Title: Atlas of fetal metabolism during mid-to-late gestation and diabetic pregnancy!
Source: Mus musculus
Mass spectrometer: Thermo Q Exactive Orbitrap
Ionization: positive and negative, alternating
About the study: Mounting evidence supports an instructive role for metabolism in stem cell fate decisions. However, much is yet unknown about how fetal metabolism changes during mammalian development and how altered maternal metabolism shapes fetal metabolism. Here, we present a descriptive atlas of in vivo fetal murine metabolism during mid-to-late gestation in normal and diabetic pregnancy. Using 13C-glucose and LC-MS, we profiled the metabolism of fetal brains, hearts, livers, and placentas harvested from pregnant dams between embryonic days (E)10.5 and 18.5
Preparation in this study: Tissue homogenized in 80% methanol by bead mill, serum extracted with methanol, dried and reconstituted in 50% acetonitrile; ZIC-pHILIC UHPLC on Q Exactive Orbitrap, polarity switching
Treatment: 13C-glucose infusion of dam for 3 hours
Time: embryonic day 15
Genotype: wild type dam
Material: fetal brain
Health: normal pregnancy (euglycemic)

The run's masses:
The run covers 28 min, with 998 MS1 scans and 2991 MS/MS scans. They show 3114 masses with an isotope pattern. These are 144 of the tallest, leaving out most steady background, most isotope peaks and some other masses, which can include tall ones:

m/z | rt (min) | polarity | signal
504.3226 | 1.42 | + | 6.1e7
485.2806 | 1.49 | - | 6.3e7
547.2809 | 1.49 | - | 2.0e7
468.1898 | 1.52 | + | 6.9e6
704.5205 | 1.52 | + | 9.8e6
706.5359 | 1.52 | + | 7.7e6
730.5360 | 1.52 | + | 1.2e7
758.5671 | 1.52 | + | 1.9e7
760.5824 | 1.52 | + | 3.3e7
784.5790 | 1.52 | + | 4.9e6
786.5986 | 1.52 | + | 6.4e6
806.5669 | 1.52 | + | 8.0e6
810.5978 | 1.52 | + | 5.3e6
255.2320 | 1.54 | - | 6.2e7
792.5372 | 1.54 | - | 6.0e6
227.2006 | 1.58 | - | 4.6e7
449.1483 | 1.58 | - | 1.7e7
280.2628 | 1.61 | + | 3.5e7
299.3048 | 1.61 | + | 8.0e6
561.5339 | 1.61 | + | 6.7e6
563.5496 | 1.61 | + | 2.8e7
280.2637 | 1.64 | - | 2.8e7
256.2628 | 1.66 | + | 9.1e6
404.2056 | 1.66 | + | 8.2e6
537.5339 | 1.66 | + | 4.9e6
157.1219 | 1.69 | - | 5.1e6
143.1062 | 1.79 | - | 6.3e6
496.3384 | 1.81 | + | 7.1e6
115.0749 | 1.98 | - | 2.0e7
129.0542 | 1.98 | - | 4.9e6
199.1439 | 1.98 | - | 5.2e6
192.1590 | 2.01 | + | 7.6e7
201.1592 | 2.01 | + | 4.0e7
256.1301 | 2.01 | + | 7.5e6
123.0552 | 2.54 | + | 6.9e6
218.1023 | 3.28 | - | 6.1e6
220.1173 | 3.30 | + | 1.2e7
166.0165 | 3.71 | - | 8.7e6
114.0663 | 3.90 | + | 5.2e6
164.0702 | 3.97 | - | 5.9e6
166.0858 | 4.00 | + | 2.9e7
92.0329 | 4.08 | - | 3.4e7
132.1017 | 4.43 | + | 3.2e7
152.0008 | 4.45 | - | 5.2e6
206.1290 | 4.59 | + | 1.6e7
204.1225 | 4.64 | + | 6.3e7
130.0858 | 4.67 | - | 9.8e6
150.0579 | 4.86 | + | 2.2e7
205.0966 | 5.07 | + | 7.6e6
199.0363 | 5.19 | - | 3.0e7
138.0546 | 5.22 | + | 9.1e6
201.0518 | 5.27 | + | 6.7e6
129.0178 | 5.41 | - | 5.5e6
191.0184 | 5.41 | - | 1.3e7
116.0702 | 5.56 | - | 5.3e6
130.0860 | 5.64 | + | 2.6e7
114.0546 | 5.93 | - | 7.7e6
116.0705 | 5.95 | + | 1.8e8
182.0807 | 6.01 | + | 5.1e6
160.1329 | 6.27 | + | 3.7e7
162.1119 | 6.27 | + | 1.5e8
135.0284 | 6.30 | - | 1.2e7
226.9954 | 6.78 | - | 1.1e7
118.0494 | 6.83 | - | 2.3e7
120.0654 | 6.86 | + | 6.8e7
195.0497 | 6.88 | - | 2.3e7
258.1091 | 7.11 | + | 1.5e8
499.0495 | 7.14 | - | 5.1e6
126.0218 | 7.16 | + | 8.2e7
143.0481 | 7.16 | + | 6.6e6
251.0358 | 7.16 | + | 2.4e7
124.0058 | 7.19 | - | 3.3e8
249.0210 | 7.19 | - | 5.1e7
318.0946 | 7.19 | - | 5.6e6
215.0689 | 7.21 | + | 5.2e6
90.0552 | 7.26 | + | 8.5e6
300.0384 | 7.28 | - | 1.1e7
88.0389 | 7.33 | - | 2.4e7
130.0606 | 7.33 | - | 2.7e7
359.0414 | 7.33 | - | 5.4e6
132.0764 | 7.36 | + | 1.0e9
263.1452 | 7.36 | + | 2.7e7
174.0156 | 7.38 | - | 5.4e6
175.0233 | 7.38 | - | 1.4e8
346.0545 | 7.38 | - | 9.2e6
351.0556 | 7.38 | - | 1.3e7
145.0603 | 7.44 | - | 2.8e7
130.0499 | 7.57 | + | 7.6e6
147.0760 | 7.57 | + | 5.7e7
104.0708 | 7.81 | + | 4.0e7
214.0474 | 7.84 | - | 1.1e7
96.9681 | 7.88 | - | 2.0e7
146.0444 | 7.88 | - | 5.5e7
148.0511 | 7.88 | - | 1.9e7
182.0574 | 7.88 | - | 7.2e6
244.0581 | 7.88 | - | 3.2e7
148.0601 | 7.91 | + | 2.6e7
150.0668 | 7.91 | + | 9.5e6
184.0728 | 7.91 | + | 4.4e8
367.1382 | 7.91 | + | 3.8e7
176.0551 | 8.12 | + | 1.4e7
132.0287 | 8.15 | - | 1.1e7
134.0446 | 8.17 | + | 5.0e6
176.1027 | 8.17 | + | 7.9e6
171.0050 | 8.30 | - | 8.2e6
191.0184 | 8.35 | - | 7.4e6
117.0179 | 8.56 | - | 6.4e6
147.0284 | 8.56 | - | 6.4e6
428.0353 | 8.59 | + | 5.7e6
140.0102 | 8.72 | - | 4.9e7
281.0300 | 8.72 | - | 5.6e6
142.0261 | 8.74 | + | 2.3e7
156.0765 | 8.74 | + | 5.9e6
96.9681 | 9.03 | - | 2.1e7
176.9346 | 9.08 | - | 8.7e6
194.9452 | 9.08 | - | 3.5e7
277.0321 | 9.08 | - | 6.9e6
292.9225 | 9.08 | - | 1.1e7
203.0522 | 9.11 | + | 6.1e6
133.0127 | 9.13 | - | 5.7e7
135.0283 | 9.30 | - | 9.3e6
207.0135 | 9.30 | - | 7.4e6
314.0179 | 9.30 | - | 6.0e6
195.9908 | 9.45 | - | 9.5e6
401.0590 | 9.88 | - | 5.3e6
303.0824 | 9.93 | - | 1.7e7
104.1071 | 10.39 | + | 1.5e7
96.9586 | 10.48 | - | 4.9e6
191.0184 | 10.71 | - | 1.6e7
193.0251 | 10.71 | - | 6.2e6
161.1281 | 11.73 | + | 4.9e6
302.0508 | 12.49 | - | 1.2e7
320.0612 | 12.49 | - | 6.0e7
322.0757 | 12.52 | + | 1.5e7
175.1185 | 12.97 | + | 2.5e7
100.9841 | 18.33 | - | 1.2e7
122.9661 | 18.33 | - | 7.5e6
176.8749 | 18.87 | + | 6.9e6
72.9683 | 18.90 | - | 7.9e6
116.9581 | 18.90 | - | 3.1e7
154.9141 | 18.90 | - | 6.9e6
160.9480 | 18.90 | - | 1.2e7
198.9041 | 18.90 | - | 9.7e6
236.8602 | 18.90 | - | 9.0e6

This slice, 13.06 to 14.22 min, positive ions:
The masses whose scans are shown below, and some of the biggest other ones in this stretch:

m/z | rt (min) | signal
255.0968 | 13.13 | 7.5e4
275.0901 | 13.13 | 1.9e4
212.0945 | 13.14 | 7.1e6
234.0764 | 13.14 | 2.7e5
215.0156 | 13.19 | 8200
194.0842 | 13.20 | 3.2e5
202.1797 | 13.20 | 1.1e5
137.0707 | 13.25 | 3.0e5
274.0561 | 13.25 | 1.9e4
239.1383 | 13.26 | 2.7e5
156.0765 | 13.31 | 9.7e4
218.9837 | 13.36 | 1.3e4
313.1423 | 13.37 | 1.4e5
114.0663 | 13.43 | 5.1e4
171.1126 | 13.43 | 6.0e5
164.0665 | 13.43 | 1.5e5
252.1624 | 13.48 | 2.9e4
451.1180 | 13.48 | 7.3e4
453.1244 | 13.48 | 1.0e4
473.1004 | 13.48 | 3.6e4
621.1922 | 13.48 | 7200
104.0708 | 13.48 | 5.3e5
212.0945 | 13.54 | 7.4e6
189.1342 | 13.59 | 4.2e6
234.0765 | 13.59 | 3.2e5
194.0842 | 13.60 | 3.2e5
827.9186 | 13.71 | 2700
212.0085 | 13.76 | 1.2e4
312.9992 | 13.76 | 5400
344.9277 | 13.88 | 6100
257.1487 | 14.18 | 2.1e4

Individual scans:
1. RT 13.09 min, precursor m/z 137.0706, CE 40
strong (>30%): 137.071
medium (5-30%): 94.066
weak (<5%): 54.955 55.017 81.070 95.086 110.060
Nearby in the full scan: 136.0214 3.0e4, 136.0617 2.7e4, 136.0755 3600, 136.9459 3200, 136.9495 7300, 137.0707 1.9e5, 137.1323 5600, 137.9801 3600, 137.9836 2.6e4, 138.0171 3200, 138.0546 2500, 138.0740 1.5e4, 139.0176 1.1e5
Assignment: Likely formula C7H9N2O ([M]+, ion C7H9N2O+). Likely class: Pyridines and derivatives.
Structure candidates for C7H9N2O [M]+, most likely first: 1-Methylnicotinamide, C[n+]1cccc(C(N)=O)c1 (0.44); none of these (0.56)
Annotated peaks: 137.071 C7H9N2O+ (precursor); 110.060 C6H8NO+ (loss of HCN); 94.066 C6H8N+ (loss of HNCO); 81.070 C6H9+ (loss of CN2O); 55.017 C3H3O+ (loss of C4H6N2)

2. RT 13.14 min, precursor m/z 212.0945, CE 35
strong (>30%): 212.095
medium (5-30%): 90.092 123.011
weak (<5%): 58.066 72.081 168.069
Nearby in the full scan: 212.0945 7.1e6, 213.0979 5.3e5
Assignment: Ion formula C7H18NO4S+; adduct and structure open. Likely class: Organic sulfonic acids and derivatives.
Annotated peaks: 212.095 C7H18NO4S+ (precursor); 168.069 C5H14NO3S+ (loss of C2H4O); 123.011 C3H7O3S+ (loss of C4H11NO); 90.092 C4H12NO+; 72.081 C4H10N+; 58.066 C3H8N+

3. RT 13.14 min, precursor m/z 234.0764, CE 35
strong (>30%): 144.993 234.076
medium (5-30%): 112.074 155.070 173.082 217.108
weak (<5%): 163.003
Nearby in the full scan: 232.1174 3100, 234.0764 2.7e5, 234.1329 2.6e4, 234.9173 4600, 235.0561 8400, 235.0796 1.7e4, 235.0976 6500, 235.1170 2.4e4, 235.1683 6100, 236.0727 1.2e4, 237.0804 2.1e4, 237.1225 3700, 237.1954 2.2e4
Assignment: [M+Na]+ of C7H17NO4S; best candidate, uncertain: C[N+](C)(CCO)CCCS(=O)(=O)[O-]. Likely class: Organic sulfonic acids and derivatives.
Structure candidates for C7H17NO4S [M+Na]+, most likely first: C[N+](C)(CCO)CCCS(=O)(=O)[O-] (0.59); none of these (0.41)
Annotated peaks: 234.076 C7H17NNaO4S+ (precursor); 163.003 C3H8NaO4S+ (loss of C4H9N); 144.993 C3H6NaO3S+ (loss of C4H11NO); 112.074 C4H11NNaO+

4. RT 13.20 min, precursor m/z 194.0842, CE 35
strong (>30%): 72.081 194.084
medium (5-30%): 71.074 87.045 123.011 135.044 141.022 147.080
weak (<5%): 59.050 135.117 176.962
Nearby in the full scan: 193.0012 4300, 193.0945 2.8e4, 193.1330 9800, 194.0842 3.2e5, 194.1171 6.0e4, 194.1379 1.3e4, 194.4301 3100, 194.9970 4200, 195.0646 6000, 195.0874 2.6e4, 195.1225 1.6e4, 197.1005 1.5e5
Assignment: Best ion formula, uncertain: C7H16NO3S+.
Annotated peaks: 194.084 C7H16NO3S+ (precursor); 123.011 C3H7O3S+ (loss of C4H9N); 87.045 C4H7O2+; 72.081 C4H10N+

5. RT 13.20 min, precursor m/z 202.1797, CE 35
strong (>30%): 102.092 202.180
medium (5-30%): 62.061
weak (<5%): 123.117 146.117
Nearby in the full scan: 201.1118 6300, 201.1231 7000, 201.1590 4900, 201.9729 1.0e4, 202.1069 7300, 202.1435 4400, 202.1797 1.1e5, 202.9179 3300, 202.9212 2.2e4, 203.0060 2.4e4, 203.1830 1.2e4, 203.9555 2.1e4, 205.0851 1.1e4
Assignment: Likely 4-Hydroxy-1-(2-hydroxyethyl)-2,2,6,6-tetramethylpiperidine, CC1(C)CC(O)CC(C)(C)N1CCO (C11H23NO2, [M+H]+). Likely class: Piperidines.
Structure candidates for C11H23NO2 [M+H]+, most likely first: 4-Hydroxy-1-(2-hydroxyethyl)-2,2,6,6-tetramethylpiperidine, CC1(C)CC(O)CC(C)(C)N1CCO (0.78); 1-(2-hydroxyethyl)-2,2,5,6-tetramethylpiperidin-4-ol, CC1C(O)CC(C)(C)N(CCO)C1C (0.04); 1-(2-hydroxyethyl)-2,2,5,5-tetramethylpiperidin-4-ol, CC1(C)CN(CCO)C(C)(C)CC1O (0.04); none of these (0.14)
Annotated peaks: 202.180 C11H24NO2+ (precursor); 146.117 C7H16NO2+ (loss of C4H8); 123.117 C9H15+; 102.092 C5H12NO+; 62.061 C2H8NO+

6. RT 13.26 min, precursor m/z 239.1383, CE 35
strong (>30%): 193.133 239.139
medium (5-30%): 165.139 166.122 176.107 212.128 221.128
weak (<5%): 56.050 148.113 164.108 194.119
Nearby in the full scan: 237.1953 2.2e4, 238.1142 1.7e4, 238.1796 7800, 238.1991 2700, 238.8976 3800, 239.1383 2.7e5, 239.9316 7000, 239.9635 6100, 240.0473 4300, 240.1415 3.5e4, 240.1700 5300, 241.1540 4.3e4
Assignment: Ion formula C12H19N2O3+; adduct and structure open. Likely class: Carboxylic acids and derivatives.
Structure candidates for C12H18N2O3 [M+H]+, most likely first: O=C(O)C1C2CNCC(C2)C2CCCC(=O)N21 (0.04); 2-amino-6-(2-formyl-5-methylpyrrol-1-yl)hexanoic acid, Cc1ccc(C=O)n1CCCCC(N)C(=O)O (in silico) (0.04); O=C(O)C1CC2(CN1)CC1(CCCC1)NC2=O (0.03); none of these (0.89)
Annotated peaks: 239.139 C12H19N2O3+ (precursor); 221.128 C12H17N2O2+ (loss of H2O); 212.128 C11H18NO3+ (loss of HCN); 193.133 C11H17N2O+ (loss of CH2O2); 176.107 C11H14NO+ (loss of CH5NO2); 166.122 C10H16NO+ (loss of C2H3NO2); 165.139 C10H17N2+ (loss of C2H2O3); 164.108 C10H14NO+ (loss of C2H5NO2); 148.113 C10H14N+ (loss of C2H5NO3)

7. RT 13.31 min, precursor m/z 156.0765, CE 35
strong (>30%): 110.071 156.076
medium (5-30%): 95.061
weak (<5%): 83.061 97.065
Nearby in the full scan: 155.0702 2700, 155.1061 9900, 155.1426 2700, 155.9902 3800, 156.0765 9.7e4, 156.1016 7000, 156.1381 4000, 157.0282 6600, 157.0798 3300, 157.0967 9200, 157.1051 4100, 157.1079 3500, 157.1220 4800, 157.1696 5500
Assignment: C6H9N3O2, seen as [M+H]+; assigned to histidine, NC(Cc1c[nH]cn1)C(=O)O. Likely class: Carboxylic acids and derivatives.
Structure candidates for C6H9N3O2 [M+H]+, most likely first: histidine, NC(Cc1c[nH]cn1)C(=O)O (0.95); none of these (0.05)
Annotated peaks: 156.076 C6H10N3O2+ (precursor); 110.071 C5H8N3+ histidine immonium; 95.061 C5H7N2+ (loss of CH3NO2)

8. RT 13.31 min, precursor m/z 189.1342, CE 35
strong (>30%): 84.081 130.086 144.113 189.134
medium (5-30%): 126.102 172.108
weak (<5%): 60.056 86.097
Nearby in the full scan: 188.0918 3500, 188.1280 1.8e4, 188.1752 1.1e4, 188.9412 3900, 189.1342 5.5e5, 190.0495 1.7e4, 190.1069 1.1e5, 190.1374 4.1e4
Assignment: Homoarginine, C7H16N4O2, [M+H]+, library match (level 2). SMILES NC(N)=NCCCCC(N)C(=O)O. (Organic acids and derivatives / Carboxylic acids and derivatives).
Annotated peaks: 189.134 C7H17N4O2+ (precursor); 172.108 C7H14N3O2+ (loss of NH3); 144.113 C6H14N3O+ (loss of CH3NO); 130.086 C6H12NO2+ (*CCCCC(N)C(=O)O); 126.102 C6H12N3+ (loss of CH5NO2); 86.097 C5H12N+; 84.081 C5H10N+

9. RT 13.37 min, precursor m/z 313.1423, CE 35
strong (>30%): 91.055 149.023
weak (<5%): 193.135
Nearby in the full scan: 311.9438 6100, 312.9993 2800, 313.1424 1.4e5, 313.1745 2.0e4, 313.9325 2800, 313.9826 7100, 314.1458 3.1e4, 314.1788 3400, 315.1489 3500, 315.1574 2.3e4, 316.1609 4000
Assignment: Likely Benzyl butyl phthalate, CCCCOC(=O)c1ccccc1C(=O)OCc1ccccc1 or a close isomer (C19H20O4, [M+H]+). Likely class: Benzene and substituted derivatives.
Annotated peaks: 149.023 C8H5O3+; 91.055 C7H7+

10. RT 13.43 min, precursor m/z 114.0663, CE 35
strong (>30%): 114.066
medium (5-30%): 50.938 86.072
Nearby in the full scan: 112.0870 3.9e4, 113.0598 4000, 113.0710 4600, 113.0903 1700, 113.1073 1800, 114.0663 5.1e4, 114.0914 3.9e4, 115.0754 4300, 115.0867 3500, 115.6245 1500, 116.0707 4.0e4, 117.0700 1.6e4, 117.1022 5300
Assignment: Likely formula C4H7N3O ([M+H]+, ion C4H8N3O+). A better scan would help confirm this.
Structure candidates, most likely first: Creatinine, CN1CC(=O)NC1=N as [M+H]+ (0.39); Creatine, CN(CC(=O)O)C(=N)N as [M+H-H2O]+ (0.05); 2-amino-3-methylimidazol-4-ol, Cn1c(O)cnc1N as [M+H]+ (0.03); none of these (0.53)
Annotated peaks: 114.066 C4H8N3O+ (precursor); 86.072 C3H8N3+ (loss of CO)

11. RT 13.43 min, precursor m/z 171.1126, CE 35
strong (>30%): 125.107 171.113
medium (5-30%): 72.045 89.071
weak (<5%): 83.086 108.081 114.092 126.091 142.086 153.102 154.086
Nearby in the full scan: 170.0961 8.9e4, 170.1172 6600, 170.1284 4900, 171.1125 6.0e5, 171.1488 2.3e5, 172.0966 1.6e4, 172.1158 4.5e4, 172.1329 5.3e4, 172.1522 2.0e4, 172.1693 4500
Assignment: Ion formula C8H15N2O2+; adduct and structure open.
Structure candidates for C8H14N2O2 [M+H]+, most likely first: 1,5-diazecane-2,6-dione, O=C1CCCCNC(=O)CCN1 (0.10); none of these (0.90)
Annotated peaks: 171.113 C8H15N2O2+ (precursor); 154.086 C8H12NO2+ (loss of NH3); 153.102 C8H13N2O+ (loss of H2O); 142.086 C7H12NO2+ (loss of CH3N); 126.091 C7H12NO+ (loss of CH3NO); 125.107 C7H13N2+ (loss of CH2O2); 114.092 C6H12NO+ (loss of C2H3NO); 108.081 C7H10N+ (loss of CH5NO2); 89.071 C3H9N2O+ (loss of C5H6O); 83.086 C6H11+ (loss of C2H4N2O2); 72.045 C3H6NO+ (loss of C5H9NO)

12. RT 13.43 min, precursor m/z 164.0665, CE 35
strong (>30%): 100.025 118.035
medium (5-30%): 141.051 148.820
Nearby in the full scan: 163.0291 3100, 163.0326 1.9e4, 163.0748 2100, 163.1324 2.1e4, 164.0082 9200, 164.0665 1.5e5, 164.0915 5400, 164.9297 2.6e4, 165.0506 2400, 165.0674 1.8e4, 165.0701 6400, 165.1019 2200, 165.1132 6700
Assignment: Likely magnesium adduct ion: MgC6H10N3O+.

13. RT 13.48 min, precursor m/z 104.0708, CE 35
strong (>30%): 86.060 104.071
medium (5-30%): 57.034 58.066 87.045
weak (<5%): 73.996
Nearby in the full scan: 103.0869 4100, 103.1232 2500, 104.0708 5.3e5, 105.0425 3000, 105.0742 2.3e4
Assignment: [M+H]+ of C4H9NO2; best candidate, uncertain: 3-aminoisobutanoic acid, CC(CN)C(=O)O.
Structure candidates for C4H9NO2 [M+H]+, most likely first: 3-aminoisobutanoic acid, CC(CN)C(=O)O (0.62); none of these (0.38)
Annotated peaks: 104.071 C4H10NO2+ (precursor); 87.045 C4H7O2+ (loss of NH3); 86.060 C4H8NO+ (loss of H2O); 58.066 C3H8N+ (loss of CH2O2); 57.034 C3H5O+ (loss of CH5NO)

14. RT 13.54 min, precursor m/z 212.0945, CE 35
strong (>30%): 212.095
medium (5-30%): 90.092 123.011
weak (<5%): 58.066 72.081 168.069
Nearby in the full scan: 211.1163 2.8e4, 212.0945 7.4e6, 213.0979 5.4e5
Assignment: Ion formula C7H18NO4S+; adduct and structure open. Likely class: Organic sulfonic acids and derivatives.
Annotated peaks: 212.095 C7H18NO4S+ (precursor); 168.069 C5H14NO3S+ (loss of C2H4O); 123.011 C3H7O3S+ (loss of C4H11NO); 90.092 C4H12NO+; 72.081 C4H10N+; 58.066 C3H8N+

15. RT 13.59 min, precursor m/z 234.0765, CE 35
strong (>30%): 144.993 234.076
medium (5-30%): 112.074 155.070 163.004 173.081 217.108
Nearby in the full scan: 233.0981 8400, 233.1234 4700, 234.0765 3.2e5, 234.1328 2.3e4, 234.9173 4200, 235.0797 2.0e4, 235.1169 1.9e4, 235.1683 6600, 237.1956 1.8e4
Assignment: [M+Na]+ of C7H17NO4S; best candidate, uncertain: C[N+](C)(CCO)CCCS(=O)(=O)[O-]. Likely class: Organic sulfonic acids and derivatives.
Structure candidates for C7H17NO4S [M+Na]+, most likely first: C[N+](C)(CCO)CCCS(=O)(=O)[O-] (0.59); none of these (0.41)
Annotated peaks: 234.076 C7H17NNaO4S+ (precursor); 163.004 C3H8NaO4S+ (loss of C4H9N); 144.993 C3H6NaO3S+ (loss of C4H11NO); 112.074 C4H11NNaO+

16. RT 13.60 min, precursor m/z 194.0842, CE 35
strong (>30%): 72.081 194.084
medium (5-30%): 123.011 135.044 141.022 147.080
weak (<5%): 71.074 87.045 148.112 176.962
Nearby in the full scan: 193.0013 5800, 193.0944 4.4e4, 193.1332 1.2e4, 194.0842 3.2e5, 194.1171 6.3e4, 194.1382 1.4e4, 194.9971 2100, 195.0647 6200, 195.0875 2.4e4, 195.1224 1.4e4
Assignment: Best ion formula, uncertain: C7H16NO3S+.
Annotated peaks: 194.084 C7H16NO3S+ (precursor); 123.011 C3H7O3S+ (loss of C4H9N); 87.045 C4H7O2+; 72.081 C4H10N+

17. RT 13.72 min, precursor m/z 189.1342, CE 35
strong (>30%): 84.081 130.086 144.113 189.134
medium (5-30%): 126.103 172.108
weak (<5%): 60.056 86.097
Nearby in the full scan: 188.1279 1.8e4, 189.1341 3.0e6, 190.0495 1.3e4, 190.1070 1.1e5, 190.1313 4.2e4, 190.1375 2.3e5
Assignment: [M+H]+, C7H16N4O2, NC(N)=NCCCCC(N)C(=O)O, Homoarginine [level 2]. Belongs to Organic acids and derivatives / Carboxylic acids and derivatives.
Annotated peaks: 189.134 C7H17N4O2+ (precursor); 172.108 C7H14N3O2+ (loss of NH3); 144.113 C6H14N3O+ (loss of CH3NO); 130.086 C6H12NO2+ (*CCCCC(N)C(=O)O); 126.103 C6H12N3+ (loss of CH5NO2); 86.097 C5H12N+; 84.081 C5H10N+

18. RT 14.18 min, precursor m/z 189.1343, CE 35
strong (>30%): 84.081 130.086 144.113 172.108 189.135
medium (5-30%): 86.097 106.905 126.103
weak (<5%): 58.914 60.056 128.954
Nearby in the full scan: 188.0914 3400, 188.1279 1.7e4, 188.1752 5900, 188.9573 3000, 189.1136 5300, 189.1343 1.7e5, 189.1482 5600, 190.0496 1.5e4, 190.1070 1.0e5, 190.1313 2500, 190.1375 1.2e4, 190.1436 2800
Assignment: Putatively Homoarginine (C7H16N4O2, [M+H]+): NC(N)=NCCCCC(N)C(=O)O. Compound class: Organic acids and derivatives / Carboxylic acids and derivatives.
Annotated peaks: 189.135 C7H17N4O2+ (precursor); 172.108 C7H14N3O2+ (loss of NH3); 144.113 C6H14N3O+ (loss of CH3NO); 130.086 C6H12NO2+ (*CCCCC(N)C(=O)O); 126.103 C6H12N3+ (loss of CH5NO2); 86.097 C5H12N+; 84.081 C5H10N+

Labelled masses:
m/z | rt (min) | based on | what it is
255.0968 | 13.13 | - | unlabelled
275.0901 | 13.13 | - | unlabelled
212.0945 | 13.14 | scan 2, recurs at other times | C7H18NO4S+ (perhaps background, or a peak's tail)
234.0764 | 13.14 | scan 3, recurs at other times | tentatively C[N+](C)(CCO)CCCS(=O)(=O)[O-], C7H17NO4S [M+Na]+, usually a lab contaminant (perhaps background, or a peak's tail)
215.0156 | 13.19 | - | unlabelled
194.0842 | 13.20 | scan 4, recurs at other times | tentatively C7H16NO3S+ (perhaps background, or a peak's tail)
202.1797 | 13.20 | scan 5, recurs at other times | likely 4-Hydroxy-1-(2-hydroxyethyl)-2,2,6,6-tetramethylpiperidine, C11H23NO2 [M+H]+, usually a lab contaminant (perhaps background, or a peak's tail)
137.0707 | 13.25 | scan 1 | probably C7H9N2O [M]+
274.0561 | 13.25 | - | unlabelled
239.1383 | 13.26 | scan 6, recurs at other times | C12H19N2O3+ (perhaps background, or a peak's tail)
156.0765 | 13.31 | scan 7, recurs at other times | histidine, C6H9N3O2 [M+H]+ (perhaps background, or a peak's tail)
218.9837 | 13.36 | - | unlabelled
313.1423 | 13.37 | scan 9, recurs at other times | likely Benzyl butyl phthalate or an isomer, C19H20O4 [M+H]+, usually a lab contaminant (perhaps background, or a peak's tail)
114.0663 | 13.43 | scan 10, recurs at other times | probably C4H7N3O [M+H]+ (perhaps background, or a peak's tail)
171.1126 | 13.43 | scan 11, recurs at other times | C8H15N2O2+ (perhaps background, or a peak's tail)
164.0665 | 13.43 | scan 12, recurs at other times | probably a magnesium adduct ion (perhaps background, or a peak's tail)
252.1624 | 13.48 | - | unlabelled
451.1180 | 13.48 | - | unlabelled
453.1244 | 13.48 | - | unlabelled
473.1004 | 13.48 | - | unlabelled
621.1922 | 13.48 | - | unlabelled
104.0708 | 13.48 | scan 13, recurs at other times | tentatively 3-aminoisobutanoic acid, C4H9NO2 [M+H]+ (perhaps background, or a peak's tail)
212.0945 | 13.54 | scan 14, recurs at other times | C7H18NO4S+ (perhaps background, or a peak's tail)
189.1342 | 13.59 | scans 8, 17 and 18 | putatively Homoarginine, C7H16N4O2 [M+H]+
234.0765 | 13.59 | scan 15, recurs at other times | tentatively C[N+](C)(CCO)CCCS(=O)(=O)[O-], C7H17NO4S [M+Na]+, usually a lab contaminant (perhaps background, or a peak's tail)
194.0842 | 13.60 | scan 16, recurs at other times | tentatively C7H16NO3S+ (perhaps background, or a peak's tail)
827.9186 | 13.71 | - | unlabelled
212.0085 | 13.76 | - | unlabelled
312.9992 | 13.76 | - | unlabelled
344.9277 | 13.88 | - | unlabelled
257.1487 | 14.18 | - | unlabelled